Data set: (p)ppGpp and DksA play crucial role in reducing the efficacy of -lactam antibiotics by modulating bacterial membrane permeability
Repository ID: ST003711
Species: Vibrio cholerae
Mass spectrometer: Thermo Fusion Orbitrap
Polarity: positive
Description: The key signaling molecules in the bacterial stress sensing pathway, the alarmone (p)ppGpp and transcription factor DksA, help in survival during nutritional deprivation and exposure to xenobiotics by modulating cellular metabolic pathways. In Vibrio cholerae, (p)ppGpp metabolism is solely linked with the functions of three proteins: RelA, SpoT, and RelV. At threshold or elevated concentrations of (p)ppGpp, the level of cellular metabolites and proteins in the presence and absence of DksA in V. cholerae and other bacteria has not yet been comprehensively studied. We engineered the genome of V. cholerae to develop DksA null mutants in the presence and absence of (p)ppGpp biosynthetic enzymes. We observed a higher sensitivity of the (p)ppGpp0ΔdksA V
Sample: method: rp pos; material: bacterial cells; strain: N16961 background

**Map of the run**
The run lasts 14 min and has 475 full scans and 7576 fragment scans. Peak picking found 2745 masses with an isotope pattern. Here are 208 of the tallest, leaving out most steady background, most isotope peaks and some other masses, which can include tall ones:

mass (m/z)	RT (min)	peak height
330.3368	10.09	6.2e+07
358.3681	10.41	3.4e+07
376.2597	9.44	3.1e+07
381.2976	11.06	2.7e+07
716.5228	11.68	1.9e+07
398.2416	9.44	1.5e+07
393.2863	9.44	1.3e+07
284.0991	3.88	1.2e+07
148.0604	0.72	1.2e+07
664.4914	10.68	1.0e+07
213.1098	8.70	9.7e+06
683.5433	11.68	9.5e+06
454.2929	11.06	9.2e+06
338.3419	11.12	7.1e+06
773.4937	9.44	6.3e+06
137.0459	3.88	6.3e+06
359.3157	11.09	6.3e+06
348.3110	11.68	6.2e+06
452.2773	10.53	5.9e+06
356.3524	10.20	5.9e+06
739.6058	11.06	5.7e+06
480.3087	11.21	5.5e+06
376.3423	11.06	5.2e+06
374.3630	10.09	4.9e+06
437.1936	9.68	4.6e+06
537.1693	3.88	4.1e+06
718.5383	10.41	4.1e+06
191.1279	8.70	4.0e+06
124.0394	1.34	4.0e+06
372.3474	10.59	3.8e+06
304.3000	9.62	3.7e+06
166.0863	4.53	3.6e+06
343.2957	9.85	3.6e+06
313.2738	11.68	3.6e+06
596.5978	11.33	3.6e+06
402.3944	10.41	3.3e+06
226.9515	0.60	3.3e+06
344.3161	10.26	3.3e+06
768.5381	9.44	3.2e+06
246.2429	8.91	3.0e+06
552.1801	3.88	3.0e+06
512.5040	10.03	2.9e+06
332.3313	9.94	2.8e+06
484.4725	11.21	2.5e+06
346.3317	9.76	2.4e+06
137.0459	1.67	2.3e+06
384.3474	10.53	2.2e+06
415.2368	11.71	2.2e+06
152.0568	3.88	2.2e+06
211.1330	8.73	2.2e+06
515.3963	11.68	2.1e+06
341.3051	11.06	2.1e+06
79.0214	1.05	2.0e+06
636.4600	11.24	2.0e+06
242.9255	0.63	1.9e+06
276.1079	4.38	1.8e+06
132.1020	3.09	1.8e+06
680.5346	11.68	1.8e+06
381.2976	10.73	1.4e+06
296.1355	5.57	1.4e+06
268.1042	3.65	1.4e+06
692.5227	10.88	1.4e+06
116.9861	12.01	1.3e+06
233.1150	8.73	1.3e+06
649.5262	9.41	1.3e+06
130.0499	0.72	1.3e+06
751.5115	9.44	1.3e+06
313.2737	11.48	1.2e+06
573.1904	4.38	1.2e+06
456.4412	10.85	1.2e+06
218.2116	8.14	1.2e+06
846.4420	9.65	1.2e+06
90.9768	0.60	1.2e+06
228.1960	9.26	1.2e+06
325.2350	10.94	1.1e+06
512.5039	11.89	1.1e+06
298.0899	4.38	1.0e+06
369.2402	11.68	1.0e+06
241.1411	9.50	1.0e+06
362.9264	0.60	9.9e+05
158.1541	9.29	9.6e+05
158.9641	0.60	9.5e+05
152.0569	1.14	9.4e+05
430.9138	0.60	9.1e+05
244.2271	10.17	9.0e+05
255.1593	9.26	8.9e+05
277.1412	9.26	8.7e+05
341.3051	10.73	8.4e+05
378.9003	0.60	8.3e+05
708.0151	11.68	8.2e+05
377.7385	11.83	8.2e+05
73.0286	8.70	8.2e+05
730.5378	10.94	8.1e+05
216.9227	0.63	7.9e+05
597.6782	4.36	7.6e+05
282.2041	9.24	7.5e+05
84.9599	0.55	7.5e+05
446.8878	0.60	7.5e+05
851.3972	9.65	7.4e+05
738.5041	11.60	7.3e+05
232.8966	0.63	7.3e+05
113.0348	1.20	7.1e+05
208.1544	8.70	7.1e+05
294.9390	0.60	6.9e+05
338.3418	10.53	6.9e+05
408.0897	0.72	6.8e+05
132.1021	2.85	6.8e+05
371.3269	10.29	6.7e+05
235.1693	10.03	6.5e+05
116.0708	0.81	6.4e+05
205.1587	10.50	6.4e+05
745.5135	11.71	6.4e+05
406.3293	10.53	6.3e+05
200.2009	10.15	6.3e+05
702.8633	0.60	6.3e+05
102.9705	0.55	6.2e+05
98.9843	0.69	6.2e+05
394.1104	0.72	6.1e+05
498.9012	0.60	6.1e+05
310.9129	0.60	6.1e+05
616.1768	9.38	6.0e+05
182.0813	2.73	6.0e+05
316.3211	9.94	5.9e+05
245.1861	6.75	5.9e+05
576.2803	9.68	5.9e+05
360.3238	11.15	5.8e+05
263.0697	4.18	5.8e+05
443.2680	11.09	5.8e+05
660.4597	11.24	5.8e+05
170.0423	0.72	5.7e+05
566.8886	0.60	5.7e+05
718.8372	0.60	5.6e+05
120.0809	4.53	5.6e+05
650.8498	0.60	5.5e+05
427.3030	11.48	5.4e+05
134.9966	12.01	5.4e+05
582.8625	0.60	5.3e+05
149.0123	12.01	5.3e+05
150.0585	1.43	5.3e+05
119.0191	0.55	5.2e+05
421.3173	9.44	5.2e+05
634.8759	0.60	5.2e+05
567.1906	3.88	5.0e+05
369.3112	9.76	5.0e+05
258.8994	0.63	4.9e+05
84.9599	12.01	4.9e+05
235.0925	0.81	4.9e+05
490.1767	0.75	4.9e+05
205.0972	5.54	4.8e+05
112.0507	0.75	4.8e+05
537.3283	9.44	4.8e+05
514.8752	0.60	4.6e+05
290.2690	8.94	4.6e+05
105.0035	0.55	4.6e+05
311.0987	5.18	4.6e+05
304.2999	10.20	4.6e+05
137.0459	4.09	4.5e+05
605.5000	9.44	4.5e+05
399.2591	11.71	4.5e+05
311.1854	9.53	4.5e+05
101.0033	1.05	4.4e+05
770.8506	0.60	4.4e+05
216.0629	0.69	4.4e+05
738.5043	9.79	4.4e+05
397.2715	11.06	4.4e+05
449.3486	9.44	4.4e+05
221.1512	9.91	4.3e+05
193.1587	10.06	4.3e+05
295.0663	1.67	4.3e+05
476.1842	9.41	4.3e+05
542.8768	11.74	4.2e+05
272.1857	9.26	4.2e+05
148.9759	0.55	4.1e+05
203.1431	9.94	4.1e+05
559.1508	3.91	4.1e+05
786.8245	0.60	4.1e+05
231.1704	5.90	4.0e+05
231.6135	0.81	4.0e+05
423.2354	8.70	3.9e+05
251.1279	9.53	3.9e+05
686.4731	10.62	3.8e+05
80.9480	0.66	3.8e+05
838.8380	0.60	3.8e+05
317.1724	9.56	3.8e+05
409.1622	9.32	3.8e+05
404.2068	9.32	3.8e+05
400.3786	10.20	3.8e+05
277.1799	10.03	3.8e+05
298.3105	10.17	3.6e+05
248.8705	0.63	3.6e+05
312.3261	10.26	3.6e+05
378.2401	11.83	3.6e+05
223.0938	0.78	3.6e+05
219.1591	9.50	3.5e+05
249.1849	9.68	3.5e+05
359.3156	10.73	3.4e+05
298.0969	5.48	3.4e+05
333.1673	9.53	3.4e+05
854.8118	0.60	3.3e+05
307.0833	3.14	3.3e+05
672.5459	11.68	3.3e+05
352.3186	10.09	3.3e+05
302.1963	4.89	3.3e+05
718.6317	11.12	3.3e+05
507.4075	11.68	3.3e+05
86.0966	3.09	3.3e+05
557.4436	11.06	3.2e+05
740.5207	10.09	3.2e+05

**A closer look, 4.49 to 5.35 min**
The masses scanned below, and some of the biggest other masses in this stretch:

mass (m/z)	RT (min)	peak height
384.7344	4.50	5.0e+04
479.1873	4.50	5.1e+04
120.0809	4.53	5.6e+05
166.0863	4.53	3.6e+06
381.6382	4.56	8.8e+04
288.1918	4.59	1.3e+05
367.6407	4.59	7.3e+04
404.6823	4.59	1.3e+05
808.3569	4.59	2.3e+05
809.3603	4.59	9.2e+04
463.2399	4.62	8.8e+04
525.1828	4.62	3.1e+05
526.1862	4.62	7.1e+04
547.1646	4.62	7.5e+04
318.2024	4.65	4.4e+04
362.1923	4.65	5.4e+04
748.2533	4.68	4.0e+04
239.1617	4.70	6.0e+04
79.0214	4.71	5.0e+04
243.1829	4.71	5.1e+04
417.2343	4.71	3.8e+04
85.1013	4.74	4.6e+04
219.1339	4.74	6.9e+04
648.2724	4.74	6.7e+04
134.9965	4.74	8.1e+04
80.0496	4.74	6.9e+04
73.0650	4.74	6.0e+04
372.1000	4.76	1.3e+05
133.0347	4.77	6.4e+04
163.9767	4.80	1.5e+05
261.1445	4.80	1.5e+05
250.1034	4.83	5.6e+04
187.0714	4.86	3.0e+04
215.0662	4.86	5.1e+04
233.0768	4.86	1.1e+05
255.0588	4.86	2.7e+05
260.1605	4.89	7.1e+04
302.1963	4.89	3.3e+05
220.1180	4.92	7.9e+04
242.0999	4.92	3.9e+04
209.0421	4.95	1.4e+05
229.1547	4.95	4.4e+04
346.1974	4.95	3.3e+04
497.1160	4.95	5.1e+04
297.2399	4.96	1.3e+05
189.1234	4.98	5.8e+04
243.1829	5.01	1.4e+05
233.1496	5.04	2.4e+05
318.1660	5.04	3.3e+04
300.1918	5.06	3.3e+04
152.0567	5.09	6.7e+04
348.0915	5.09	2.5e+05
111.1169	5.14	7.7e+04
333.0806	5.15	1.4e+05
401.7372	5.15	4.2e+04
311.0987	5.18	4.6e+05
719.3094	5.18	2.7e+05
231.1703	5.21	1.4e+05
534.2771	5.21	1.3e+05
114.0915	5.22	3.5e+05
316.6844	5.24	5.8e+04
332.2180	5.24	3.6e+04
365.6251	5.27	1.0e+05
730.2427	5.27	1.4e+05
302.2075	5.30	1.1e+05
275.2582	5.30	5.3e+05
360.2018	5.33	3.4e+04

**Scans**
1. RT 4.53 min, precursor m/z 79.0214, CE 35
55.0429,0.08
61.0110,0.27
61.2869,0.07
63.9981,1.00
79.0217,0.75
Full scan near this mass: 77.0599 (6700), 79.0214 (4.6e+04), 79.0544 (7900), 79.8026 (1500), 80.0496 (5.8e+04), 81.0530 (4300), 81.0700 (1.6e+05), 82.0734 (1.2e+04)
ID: Precursor loses H2O to 61.0110. Likely Dimethyl sulfoxide, C[S+](C)[O-] or a close isomer (C2H6OS, [M+H]+). (p = 0.88). Likely class: Sulfoxides.
Structure candidates for C2H6OS [M+H]+, most likely first:
Dimethyl sulfoxide, C[S+](C)[O-]: 0.44
2-Mercaptoethanol, OCCS: 0.04
not listed: 0.52

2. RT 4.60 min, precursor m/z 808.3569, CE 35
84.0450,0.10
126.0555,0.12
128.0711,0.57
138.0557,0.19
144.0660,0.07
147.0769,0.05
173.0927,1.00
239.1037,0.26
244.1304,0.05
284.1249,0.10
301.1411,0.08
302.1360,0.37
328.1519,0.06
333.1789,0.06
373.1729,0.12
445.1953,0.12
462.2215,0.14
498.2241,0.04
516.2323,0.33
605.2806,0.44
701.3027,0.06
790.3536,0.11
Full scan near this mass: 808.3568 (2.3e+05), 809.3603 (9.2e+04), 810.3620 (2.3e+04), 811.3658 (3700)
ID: Precursor loses C8H13NO5 to 605.2806. [M+H]+ of C32H53N7O17; a weak lead is CC(=O)NC1C(O)OC(CO)C(O)C1OC(C)C(=O)NC(C)C(=O)NC(CCC(=O)NC(CCCC(N)C(=O)O)C(=O)NC(C)C(=O)NC(C)C(=O)O)C(=O)O or something close to it. (p = 0.63)

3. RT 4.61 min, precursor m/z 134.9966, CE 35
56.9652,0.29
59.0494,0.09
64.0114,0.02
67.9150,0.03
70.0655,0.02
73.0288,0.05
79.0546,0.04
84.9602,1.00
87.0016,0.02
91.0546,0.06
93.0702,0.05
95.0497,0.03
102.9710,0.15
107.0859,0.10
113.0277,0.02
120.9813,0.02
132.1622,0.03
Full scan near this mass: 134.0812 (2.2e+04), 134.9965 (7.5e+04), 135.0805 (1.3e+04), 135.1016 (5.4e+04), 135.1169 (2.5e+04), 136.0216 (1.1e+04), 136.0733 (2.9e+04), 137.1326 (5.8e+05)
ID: Probably not a sample metabolite as such: calcium adduct ion, CaC2H7O4+. (p = 0.78) The spectrum may be mixed.

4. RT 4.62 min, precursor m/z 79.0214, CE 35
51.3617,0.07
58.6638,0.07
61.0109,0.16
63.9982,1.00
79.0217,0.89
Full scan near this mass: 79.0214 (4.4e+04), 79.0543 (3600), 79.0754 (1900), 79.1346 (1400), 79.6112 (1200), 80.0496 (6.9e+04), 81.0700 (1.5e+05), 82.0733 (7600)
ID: Precursor loses H2O to 61.0109. C2H6OS, seen as [M+H]+; assigned to Dimethyl sulfoxide, C[S+](C)[O-]. (p = 0.90).
Structure candidates for C2H6OS [M+H]+, most likely first:
Dimethyl sulfoxide, C[S+](C)[O-]: 0.90
not listed: 0.10

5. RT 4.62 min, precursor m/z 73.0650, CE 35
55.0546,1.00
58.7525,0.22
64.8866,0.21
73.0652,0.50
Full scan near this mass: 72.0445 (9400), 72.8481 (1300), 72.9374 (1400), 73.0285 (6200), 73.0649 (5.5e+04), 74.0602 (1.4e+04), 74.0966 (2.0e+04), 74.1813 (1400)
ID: Precursor loses H2O to 55.0546. Composition C4H9O+; not identified further. (p = 0.99).
Structure candidates for C4H8O [M+H]+, most likely first:
2-methylpropanal, CC(C)C=O: 0.14
Butanone, CCC(C)=O: 0.08
Butanal, CCCC=O: 0.04
not listed: 0.74

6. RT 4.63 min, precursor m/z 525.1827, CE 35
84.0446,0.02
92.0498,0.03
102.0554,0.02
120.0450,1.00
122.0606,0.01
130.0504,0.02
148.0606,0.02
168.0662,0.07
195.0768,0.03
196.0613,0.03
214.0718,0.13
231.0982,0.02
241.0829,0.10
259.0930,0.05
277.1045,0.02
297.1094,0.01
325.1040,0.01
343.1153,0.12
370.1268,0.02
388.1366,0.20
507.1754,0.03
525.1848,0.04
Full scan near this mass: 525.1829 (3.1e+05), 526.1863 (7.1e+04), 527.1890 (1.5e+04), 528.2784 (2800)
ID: Tentatively Nc1ccc(C(=O)NC(CCC(=O)NC(CCC(=O)NC(CCC(=O)O)C(=O)O)C(=O)O)C(=O)O)cc1 (C22H28N4O11, [M+H]+). (p = 0.70). Likely class: Carboxylic acids and derivatives.
Structure candidates for C22H28N4O11 [M+H]+, most likely first:
Nc1ccc(C(=O)NC(CCC(=O)NC(CCC(=O)NC(CCC(=O)O)C(=O)O)C(=O)O)C(=O)O)cc1: 0.70
not listed: 0.30

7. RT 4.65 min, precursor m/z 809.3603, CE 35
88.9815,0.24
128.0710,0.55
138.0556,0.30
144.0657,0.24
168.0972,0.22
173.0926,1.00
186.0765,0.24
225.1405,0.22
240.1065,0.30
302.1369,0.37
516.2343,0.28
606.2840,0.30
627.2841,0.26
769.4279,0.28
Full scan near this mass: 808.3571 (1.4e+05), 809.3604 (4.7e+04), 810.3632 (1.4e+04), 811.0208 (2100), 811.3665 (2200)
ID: Precursor loses C8H13NO5 to 606.2840. C32H54N7O17+; most likely C32H53N7O17 as [M+H]+. No structure assigned. What was isolated is the M+1 isotope of that ion. (p = 0.72)

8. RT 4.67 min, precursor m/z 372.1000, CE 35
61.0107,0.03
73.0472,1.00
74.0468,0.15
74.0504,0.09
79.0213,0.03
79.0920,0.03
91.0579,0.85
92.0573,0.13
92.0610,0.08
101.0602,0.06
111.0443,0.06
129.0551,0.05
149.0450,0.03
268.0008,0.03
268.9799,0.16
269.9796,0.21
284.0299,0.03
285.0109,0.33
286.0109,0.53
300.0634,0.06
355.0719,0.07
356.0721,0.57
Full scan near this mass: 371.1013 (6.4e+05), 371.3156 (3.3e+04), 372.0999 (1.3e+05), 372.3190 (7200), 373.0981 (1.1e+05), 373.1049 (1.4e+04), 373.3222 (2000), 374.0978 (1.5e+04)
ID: By mass alone: 129.0551 C6H9O3+, 111.0443 C6H7O2+, 101.0602 C5H9O2+. No formula scored well. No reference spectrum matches.

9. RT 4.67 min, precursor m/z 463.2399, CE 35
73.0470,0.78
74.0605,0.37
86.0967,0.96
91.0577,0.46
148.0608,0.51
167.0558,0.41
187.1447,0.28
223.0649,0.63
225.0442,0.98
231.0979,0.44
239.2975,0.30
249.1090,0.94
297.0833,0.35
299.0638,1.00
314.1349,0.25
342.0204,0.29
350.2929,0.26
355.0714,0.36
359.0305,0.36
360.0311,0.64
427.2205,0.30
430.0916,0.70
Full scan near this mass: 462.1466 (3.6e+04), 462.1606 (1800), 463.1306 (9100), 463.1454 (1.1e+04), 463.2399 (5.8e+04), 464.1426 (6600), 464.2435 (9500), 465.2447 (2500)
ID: Precursor loses 2 H2O to 427.2205. C19H35N4O9+; most likely C19H34N4O9 as [M+H]+. No structure assigned.

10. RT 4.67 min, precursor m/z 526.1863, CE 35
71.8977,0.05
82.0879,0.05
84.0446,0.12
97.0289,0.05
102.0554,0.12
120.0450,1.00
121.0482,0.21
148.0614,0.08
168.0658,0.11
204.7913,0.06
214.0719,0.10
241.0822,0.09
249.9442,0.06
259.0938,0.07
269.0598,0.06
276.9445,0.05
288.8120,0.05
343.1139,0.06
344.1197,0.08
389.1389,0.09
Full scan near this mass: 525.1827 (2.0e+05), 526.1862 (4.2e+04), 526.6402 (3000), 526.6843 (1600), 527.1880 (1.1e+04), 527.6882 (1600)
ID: Tentatively Nc1ccc(C(=O)NC(CCC(=O)NC(CCC(=O)NC(CCC(=O)O)C(=O)O)C(=O)O)C(=O)O)cc1 (C22H28N4O11, [M+H]+). What was isolated is the M+1 isotope of that ion. (p = 0.64)

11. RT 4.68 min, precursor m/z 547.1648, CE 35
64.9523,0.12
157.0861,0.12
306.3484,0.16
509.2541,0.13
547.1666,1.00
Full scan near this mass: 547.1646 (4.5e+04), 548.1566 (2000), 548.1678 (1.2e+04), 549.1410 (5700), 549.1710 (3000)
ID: Elutes with scan 6, and the two masses fit one molecule, C22H28N4O11, as [M+H]+ there and [M+Na]+ here. That would make the ion C22H28N4NaO11+.

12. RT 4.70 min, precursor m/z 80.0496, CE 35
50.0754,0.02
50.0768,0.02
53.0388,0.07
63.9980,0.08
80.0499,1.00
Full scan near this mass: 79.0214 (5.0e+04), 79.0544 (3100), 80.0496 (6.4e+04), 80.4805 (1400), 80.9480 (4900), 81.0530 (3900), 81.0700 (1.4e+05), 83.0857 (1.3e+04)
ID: Precursor loses HCN to 53.0388. Composition C5H6N+; not identified further. A better scan would help confirm this.

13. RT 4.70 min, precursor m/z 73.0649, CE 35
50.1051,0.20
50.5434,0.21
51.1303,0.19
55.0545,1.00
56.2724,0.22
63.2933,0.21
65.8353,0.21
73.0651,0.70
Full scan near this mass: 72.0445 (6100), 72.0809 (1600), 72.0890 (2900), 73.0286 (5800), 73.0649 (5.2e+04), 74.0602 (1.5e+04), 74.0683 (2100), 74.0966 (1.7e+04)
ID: Precursor loses H2O to 55.0545. Composition C4H9O+; not identified further. A better scan would help confirm this.

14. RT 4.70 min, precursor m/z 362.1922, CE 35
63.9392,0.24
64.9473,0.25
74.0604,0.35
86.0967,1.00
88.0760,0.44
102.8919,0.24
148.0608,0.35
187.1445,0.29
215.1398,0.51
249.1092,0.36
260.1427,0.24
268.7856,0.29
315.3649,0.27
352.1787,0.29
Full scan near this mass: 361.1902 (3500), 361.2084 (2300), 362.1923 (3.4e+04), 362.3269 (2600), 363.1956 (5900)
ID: Best ion formula, uncertain: C15H28N3O7+. (p = 0.75).
Structure candidates for C15H27N3O7 [M+H]+, most likely first:
Leu-Thr-Glu, CC(C)CC(N)C(=O)NC(C(=O)NC(CCC(=O)O)C(=O)O)C(C)O: 0.10
Thr-Ile-Glu, CCC(C)C(NC(=O)C(N)C(C)O)C(=O)NC(CCC(=O)O)C(=O)O: 0.06
Leu-Glu-Thr, CC(C)CC(N)C(=O)NC(CCC(=O)O)C(=O)NC(C(=O)O)C(C)O: 0.05
Thr-Leu-Glu, CC(C)CC(NC(=O)C(N)C(C)O)C(=O)NC(CCC(=O)O)C(=O)O: 0.05
not listed: 0.74

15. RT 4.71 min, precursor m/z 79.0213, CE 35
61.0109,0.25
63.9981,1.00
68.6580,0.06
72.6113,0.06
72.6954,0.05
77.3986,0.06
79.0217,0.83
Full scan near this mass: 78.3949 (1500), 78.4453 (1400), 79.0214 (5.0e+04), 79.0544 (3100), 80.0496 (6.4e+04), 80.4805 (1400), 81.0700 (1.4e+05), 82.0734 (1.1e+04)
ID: Precursor loses H2O to 61.0109. C2H6OS, seen as [M+H]+; assigned to Dimethyl sulfoxide, C[S+](C)[O-]. (p = 0.90).
Structure candidates for C2H6OS [M+H]+, most likely first:
Dimethyl sulfoxide, C[S+](C)[O-]: 0.90
not listed: 0.10

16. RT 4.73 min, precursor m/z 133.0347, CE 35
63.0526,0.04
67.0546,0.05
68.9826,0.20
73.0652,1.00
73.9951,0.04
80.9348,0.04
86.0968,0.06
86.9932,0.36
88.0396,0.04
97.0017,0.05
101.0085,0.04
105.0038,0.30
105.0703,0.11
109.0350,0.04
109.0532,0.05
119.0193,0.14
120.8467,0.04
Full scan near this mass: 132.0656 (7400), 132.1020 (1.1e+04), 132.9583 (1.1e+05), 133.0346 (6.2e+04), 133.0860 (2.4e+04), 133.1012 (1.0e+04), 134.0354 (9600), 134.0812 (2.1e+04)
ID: Probably not a sample metabolite as such: magnesium adduct ion, MgC3H9O4+. (p = 0.97) The spectrum may be mixed.

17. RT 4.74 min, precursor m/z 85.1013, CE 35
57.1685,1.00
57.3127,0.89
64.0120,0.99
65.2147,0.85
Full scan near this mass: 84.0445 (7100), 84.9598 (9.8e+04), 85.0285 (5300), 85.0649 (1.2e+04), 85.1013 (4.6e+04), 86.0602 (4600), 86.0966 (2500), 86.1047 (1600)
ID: Composition C6H13+; not identified further. A better scan would help confirm this. Much of the strong signal is not assigned to this ion. The spectrum may be mixed.

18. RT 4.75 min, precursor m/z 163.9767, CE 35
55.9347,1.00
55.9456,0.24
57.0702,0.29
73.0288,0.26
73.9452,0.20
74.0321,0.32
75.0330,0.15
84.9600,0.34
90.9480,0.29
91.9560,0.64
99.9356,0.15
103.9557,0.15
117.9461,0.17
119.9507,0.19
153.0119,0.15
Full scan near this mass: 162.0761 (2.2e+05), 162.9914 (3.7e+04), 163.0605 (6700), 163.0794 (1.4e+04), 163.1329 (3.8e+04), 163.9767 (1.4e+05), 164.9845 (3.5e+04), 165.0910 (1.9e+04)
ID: Probably not a sample metabolite as such: iron adduct ion, FeC3H8O4+. (p = 0.85)

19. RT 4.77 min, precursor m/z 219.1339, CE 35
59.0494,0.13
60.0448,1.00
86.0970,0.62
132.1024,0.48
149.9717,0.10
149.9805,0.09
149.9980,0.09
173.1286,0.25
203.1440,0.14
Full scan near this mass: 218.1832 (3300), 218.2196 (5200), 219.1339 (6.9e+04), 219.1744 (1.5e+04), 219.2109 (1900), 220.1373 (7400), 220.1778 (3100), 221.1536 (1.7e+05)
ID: Precursor loses CH2O2 to 173.1286. [M+H]+ of C9H18N2O4; a weak lead is Serylleucine, CC(C)CC(NC(=O)C(N)CO)C(=O)O or something close to it. (p = 0.64) Likely class: Carboxylic acids and derivatives.

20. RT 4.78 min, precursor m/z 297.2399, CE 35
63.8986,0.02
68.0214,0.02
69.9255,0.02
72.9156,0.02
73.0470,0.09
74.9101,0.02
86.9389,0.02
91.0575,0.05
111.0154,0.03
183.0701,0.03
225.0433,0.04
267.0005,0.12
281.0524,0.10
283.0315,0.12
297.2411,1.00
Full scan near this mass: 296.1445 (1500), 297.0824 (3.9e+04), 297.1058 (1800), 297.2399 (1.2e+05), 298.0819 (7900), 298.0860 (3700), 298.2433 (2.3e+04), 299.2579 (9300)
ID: Composition C16H34NaO3+; not identified further. Another ion of the same compound would help confirm this.

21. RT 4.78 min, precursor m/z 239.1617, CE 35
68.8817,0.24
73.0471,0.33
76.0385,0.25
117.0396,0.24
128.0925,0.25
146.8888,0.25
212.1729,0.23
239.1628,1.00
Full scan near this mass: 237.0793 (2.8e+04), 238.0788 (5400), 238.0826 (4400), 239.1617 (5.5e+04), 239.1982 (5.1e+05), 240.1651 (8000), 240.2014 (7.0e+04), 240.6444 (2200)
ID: Reads as siloxane background ion. A better scan would help confirm this. (p = 0.93) The spectrum may be mixed.

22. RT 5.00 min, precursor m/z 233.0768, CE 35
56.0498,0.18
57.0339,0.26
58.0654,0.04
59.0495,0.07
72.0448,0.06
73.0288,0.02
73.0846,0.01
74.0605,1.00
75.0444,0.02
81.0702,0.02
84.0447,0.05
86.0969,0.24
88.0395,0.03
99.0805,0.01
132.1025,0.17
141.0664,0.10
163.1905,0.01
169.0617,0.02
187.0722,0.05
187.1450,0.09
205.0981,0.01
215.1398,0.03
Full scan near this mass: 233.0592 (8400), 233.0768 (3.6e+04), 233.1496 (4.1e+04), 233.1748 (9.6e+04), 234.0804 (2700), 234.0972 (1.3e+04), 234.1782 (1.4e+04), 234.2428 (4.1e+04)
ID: Composition C8H13N2O6+; not identified further. (p = 0.97). Likely class: Carboxylic acids and derivatives.
Structure candidates for C8H12N2O6 [M+H]+, most likely first:
CC(NC(=O)C(=O)NC(C)C(=O)O)C(=O)O: 0.18
not listed: 0.82

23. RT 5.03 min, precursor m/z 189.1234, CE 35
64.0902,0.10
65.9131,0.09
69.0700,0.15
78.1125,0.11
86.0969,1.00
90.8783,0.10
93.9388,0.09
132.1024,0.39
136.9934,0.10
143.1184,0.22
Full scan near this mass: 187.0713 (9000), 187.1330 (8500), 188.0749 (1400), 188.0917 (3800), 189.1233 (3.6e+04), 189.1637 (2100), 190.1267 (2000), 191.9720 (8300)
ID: C8H17N2O3+; most likely C8H16N2O3 as [M+H]+. No structure assigned. (p = 0.94). Likely class: Carboxylic acids and derivatives.
Structure candidates for C8H16N2O3 [M+H]+, most likely first:
Gly-Ile, CCC(C)C(NC(=O)CN)C(=O)O: 0.15
Gly-Leu, CC(C)CC(NC(=O)CN)C(=O)O: 0.12
not listed: 0.73

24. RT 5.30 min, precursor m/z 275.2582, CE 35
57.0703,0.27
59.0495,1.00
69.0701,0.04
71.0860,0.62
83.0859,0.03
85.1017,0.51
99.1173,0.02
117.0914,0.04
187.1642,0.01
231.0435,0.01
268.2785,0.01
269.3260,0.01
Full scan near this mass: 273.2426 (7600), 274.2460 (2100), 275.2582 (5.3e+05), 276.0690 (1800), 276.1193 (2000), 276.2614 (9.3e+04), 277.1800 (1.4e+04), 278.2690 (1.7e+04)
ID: C16H35O3+; most likely C16H34O3 as [M+H]+. No structure assigned. (p = 0.99).
Structure candidates for C16H34O3 [M+H]+, most likely first:
1-(1-decoxypropan-2-yloxy)propan-2-ol, CCCCCCCCCCOCC(C)OCC(C)O: 0.11
CC(C)CCCC(C)CCOCC(C)OCC(C)O (in silico): 0.08
not listed: 0.81

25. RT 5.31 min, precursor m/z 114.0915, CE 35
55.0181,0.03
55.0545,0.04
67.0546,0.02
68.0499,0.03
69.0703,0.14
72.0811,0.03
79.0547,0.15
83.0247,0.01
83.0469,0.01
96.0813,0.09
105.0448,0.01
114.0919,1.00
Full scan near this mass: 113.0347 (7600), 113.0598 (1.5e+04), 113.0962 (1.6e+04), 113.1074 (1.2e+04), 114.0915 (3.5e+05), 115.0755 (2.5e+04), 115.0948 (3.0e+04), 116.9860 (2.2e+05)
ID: Composition C6H12NO+; not identified further. (p = 1.00)

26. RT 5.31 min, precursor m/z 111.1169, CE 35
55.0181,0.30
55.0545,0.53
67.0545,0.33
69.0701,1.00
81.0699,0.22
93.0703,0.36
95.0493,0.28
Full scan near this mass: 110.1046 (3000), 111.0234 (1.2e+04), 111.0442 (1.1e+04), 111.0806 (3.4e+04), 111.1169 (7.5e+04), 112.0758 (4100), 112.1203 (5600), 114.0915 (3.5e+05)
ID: Composition C8H15+; not identified further. (p = 1.00)

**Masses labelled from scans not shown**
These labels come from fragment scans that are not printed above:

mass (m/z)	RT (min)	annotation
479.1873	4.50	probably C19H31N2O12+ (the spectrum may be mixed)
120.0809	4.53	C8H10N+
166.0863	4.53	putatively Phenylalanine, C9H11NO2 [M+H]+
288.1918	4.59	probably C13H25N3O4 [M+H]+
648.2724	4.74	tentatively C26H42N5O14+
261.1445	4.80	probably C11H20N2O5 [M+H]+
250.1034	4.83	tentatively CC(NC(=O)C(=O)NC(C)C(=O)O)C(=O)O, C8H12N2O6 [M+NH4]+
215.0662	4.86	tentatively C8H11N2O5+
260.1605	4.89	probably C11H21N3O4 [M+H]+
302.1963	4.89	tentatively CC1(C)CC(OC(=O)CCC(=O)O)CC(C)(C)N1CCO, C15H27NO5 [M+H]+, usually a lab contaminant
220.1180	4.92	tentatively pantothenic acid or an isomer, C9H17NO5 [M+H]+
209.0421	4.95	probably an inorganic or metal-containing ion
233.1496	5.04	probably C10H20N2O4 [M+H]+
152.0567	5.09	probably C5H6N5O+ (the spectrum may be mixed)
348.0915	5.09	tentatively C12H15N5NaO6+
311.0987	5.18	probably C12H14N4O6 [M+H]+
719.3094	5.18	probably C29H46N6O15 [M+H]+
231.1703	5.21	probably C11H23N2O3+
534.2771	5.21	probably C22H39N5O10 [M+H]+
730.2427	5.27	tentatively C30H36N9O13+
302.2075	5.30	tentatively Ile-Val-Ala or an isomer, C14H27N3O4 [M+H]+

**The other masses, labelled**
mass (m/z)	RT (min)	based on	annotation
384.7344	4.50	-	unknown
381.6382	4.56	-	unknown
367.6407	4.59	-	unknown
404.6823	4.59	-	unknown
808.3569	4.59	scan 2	tentatively CC(=O)NC1C(O)OC(CO)C(O)C1OC(C)C(=O)NC(C)C(=O)NC(CCC(=O)NC(CCCC(N)C(=O)O)C(=O)NC(C)C(=O)NC(C)C(=O)O)C(=O)O or an isomer, C32H53N7O17 [M+H]+
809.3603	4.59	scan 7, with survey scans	probably an isotope peak of 808.3569
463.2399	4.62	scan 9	probably C19H34N4O9 [M+H]+
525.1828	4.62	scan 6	tentatively Nc1ccc(C(=O)NC(CCC(=O)NC(CCC(=O)NC(CCC(=O)O)C(=O)O)C(=O)O)C(=O)O)cc1, C22H28N4O11 [M+H]+
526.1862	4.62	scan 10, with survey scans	probably an isotope peak of 525.1828
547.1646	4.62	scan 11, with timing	probably [M+Na]+ of the molecule that gives 525.1828 (C22H28N4O11)
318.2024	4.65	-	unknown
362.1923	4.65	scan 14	tentatively C15H28N3O7+
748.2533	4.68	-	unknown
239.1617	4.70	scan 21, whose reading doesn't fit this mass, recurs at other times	unknown (perhaps background, or a peak's tail)
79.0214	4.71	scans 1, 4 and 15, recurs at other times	likely Dimethyl sulfoxide or an isomer, C2H6OS [M+H]+, usually a lab contaminant (perhaps background, or a peak's tail)
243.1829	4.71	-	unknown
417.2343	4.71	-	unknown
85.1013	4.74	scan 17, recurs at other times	probably C6H13+ (the spectrum may be mixed) (perhaps background, or a peak's tail)
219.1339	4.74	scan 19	tentatively Serylleucine or an isomer, C9H18N2O4 [M+H]+
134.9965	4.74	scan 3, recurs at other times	probably a calcium adduct ion (perhaps background, or a peak's tail)
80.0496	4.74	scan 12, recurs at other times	probably C5H6N+ (perhaps background, or a peak's tail)
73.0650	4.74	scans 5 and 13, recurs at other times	C4H9O+ (perhaps background, or a peak's tail)
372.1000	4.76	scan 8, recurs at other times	unknown (perhaps background, or a peak's tail)
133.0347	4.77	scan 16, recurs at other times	probably a magnesium adduct ion (perhaps background, or a peak's tail)
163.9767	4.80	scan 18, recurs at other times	probably an iron adduct ion (perhaps background, or a peak's tail)
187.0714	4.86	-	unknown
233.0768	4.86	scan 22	C8H13N2O6+
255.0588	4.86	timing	probably [M+Na]+ of the molecule that gives 250.1034 (tentatively CC(NC(=O)C(=O)NC(C)C(=O)O)C(=O)O)
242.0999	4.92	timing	probably [M+Na]+ of the molecule that gives 220.1180 (tentatively pantothenic acid or an isomer)
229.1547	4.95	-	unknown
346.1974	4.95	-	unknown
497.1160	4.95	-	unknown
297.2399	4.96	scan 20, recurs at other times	probably C16H34NaO3+ (perhaps background, or a peak's tail)
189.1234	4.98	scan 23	probably C8H16N2O3 [M+H]+
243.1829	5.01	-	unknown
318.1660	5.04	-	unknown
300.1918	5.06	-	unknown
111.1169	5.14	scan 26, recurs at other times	C8H15+ (perhaps background, or a peak's tail)
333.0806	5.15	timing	probably [M+Na]+ of the molecule that gives 311.0987 (C12H14N4O6)
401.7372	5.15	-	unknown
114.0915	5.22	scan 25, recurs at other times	C6H12NO+ (perhaps background, or a peak's tail)
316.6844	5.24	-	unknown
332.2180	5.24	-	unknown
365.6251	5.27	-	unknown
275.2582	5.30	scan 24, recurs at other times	probably C16H34O3 [M+H]+ (perhaps background, or a peak's tail)
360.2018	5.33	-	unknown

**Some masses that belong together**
- At 4.62 min, 2 masses probably come from one molecule, tentatively Nc1ccc(C(=O)NC(CCC(=O)NC(CCC(=O)NC(CCC(=O)O)C(=O)O)C(=O)O)C(=O)O)cc1 (C22H28N4O11): 525.1828 [M+H]+ and 547.1646 [M+Na]+.
- At 4.83 min, 2 masses probably come from one molecule, tentatively CC(NC(=O)C(=O)NC(C)C(=O)O)C(=O)O (C8H12N2O6): 250.1034 [M+NH4]+ and 255.0588 [M+Na]+.
- At 4.92 min, 2 masses probably come from one molecule, tentatively pantothenic acid or an isomer (C9H17NO5): 220.1180 [M+H]+ and 242.0999 [M+Na]+.
- At 5.18 min, 2 masses probably come from one molecule, C12H14N4O6: 311.0987 [M+H]+ and 333.0806 [M+Na]+.